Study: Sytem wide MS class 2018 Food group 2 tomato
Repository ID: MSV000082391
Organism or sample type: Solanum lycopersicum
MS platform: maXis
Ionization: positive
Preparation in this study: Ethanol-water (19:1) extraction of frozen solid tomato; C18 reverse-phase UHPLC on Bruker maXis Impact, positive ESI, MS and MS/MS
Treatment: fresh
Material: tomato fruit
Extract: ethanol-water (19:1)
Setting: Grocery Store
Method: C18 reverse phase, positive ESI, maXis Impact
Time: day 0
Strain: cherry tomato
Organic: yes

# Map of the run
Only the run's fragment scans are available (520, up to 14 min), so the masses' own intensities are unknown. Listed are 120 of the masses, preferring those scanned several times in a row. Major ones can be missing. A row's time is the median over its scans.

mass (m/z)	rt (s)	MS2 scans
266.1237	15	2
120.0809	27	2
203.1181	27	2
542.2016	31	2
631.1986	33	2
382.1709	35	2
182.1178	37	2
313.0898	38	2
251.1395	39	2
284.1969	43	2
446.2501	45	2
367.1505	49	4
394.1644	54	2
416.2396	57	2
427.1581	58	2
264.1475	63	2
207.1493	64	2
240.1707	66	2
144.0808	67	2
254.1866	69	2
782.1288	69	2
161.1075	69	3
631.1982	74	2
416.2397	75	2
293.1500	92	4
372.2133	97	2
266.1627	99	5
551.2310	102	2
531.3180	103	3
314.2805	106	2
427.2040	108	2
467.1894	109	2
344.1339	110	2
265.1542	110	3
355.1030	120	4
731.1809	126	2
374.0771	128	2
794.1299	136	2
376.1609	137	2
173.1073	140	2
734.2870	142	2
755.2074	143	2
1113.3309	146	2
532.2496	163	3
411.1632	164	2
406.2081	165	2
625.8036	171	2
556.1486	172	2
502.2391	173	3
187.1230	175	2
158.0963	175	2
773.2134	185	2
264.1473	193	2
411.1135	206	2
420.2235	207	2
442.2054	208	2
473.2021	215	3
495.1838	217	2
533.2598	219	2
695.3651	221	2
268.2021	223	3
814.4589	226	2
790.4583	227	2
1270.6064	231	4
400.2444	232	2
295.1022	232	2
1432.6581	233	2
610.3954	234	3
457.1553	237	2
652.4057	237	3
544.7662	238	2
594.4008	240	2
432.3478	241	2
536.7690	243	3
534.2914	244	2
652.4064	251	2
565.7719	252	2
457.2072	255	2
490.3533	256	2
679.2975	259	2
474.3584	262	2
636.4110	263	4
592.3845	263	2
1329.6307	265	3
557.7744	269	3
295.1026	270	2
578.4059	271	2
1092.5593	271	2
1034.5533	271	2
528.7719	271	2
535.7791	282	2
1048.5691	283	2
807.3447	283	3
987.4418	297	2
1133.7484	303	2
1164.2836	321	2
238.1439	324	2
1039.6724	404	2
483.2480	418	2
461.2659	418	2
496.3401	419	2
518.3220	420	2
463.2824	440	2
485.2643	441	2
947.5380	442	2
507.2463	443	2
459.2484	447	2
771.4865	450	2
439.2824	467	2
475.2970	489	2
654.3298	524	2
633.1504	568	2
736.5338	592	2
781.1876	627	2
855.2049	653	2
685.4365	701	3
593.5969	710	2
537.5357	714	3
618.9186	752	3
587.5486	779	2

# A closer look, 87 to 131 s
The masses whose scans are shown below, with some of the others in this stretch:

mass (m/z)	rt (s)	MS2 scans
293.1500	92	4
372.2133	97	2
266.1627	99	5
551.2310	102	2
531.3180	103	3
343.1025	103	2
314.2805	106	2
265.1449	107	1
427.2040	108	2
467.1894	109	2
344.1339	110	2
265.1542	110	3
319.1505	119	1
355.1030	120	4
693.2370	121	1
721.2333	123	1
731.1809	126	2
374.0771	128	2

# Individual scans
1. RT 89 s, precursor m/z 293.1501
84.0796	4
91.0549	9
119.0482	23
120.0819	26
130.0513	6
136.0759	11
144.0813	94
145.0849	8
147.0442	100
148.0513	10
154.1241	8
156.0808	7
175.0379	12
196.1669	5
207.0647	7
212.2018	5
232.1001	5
Fragments with one fitting formula: 156.0808 C11H10N+, 144.0813 C10H10N+, 136.0759 C8H10NO+. Ranked ion formulas (unconfirmed): C15H21N2O4+, score 0.35. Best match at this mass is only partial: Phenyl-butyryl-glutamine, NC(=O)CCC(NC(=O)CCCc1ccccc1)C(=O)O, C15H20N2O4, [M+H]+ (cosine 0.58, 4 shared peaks).

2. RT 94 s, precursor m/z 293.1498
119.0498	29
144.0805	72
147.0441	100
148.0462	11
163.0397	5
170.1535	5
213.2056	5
Formula C15H20N2O4 ([M+H]+), rings plus double bonds: 7. No structure assigned.

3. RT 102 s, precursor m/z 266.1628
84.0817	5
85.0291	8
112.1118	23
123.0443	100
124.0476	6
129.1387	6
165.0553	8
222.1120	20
Fragments with one fitting formula: 129.1387 C7H17N2+, 112.1118 C7H14N+.

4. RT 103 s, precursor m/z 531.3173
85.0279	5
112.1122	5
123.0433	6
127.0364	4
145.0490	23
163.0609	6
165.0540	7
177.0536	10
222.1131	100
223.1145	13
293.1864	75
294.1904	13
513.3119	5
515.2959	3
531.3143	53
Level 3: C28H42N4O6 | [M+H]+ | Kukoamine B or isomer | NCCCN(CCCCNCCCNC(=O)CCc1ccc(O)c(O)c1)C(=O)CCc1ccc(O)c(O)c1

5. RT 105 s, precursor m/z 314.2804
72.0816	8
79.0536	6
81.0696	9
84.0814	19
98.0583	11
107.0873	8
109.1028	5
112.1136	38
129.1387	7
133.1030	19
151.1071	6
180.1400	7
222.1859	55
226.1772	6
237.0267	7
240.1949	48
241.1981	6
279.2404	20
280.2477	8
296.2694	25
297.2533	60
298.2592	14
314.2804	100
Losses from the precursor: NH3 to 297.2533, H2O to 296.2694. Fragments with one fitting formula: 129.1387 C7H17N2+, 84.0814 C5H10N+, 81.0696 C6H9+. Possible markers: 84.0814 (lysine or pipecolate immonium).

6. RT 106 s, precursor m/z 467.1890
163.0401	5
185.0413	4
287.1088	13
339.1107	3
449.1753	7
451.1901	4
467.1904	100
Best ion formula, uncertain: C21H32NaO10+. This scan alone may not settle the call.

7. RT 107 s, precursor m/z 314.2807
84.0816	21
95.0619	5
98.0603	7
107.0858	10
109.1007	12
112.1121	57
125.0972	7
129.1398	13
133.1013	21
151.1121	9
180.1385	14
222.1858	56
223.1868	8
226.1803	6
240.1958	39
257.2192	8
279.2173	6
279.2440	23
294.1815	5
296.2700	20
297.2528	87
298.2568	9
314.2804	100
Losses from the precursor: H2O to 296.2700, H2O + NH3 to 279.2440. C17H36N3O2+; most likely C17H35N3O2 as [M+H]+. No structure assigned.

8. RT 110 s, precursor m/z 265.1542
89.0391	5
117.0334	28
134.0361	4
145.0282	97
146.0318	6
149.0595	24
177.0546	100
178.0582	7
Marker ions: 177.0546 feruloyl acylium. Neutral formula C14H20N2O3 ([M+H]+); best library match Feruloylputrescine, SMILES COc1cc(C=CC(=O)NCCCCN)ccc1O. No standard was run, so an isomer is possible.

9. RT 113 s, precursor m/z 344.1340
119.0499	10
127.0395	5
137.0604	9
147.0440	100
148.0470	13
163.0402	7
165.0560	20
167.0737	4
Peaks explained: 147.0440 C9H7O2+, 137.0604 C8H9O2+, 127.0395 C6H7O3+, 119.0499 C8H7O+. [M+NH4]+ of C15H18O8; a weak lead is Coumaroyl Hexoside, O=C(C=Cc1ccc(O)cc1)OC1OC(CO)C(O)C(O)C1O or something close to it. Class: Cinnamic acids and derivatives.

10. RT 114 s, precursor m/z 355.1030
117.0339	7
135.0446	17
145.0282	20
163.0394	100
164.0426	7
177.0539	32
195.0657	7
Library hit: Chlorogenic Acid; C16H18O9; [M+H]+; O=C(C=Cc1ccc(O)c(O)c1)OC1CC(O)(C(=O)O)CC(O)C1O. Could also be Cryptochlorogenic acid (O=C(C=Cc1ccc(O)c(O)c1)OC1C(O)CC(O)(C(=O)O)CC1O).

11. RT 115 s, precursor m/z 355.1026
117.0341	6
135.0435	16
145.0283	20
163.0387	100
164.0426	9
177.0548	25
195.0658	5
Marker ions: 163.0387 caffeoyl acylium. [M+H]+, C16H18O9, c1cc(C=CC(=O)OC2CC(O)(C(=O)O)CC(O)C2O)cc(O)c1O, Chlorogenic Acid [level 2] The spectrum does not separate it from Cryptochlorogenic acid (O=C(C=Cc1ccc(O)c(O)c1)OC1C(O)CC(O)(C(=O)O)CC1O).

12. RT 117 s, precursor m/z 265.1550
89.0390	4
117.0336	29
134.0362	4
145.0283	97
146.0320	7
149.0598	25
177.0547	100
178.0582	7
Marker ions: 177.0547 feruloyl acylium. Level 2: Feruloylputrescine | C14H20N2O3 | [M+H]+ | COc1cc(C=CC(=O)NCCCCN)ccc1O

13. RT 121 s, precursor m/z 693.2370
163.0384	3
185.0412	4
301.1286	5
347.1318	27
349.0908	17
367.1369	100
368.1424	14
Fragments: 367.1369 C16H24NaO8+, 347.1318 C13H24NaO9+, 301.1286 C14H21O7+. C31H42NaO16+; most likely C31H42O16 as [M+Na]+. No structure assigned.

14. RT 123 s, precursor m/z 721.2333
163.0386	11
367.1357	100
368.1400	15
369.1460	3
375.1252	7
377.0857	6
C32H42NaO17+; most likely C32H42O17 as [M+Na]+. No structure assigned.

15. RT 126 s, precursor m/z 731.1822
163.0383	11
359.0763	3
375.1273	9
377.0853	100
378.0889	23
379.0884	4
Ion formula C32H36NaO18+; adduct and structure open. Class: Organooxygen compounds.

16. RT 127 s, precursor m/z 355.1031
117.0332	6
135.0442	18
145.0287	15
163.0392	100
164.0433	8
Level 2: Chlorogenic Acid | C16H18O9 | [M+H]+ | O=C(C=Cc1ccc(O)c(O)c1)OC1CC(O)(C(=O)O)CC(O)C1O Could also be Cryptochlorogenic acid (O=C(C=Cc1ccc(O)c(O)c1)OC1C(O)CC(O)(C(=O)O)CC1O).

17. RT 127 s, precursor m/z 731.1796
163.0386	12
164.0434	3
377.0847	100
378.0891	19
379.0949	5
Assigned product ions: 377.0847 C16H18NaO9+, 163.0386 C9H7O3+. Ion formula C32H36NaO18+; adduct and structure open.

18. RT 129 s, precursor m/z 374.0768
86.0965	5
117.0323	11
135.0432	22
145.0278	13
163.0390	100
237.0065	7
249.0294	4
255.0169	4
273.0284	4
Fragments with one fitting formula: 86.0965 C5H12N+.

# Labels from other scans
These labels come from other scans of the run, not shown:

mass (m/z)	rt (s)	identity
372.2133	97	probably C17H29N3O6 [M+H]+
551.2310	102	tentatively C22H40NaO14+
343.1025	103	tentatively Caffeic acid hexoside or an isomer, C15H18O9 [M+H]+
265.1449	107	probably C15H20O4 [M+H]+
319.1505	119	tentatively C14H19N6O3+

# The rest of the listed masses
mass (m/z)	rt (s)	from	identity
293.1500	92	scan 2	probably C15H20N2O4 [M+H]+
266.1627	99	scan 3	unknown
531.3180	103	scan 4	tentatively Kukoamine B or an isomer, C28H42N4O6 [M+H]+
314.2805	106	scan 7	probably C17H35N3O2 [M+H]+
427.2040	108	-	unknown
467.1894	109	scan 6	tentatively C21H32NaO10+
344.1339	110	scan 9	tentatively Coumaroyl Hexoside or an isomer, C15H18O8 [M+NH4]+
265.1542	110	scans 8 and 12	putatively Feruloylputrescine, C14H20N2O3 [M+H]+
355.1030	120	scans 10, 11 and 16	putatively Chlorogenic Acid or an isomer, C16H18O9 [M+H]+
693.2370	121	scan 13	probably C31H42O16 [M+Na]+
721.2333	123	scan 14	probably C32H42O17 [M+Na]+
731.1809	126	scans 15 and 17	C32H36NaO18+
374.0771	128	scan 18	unknown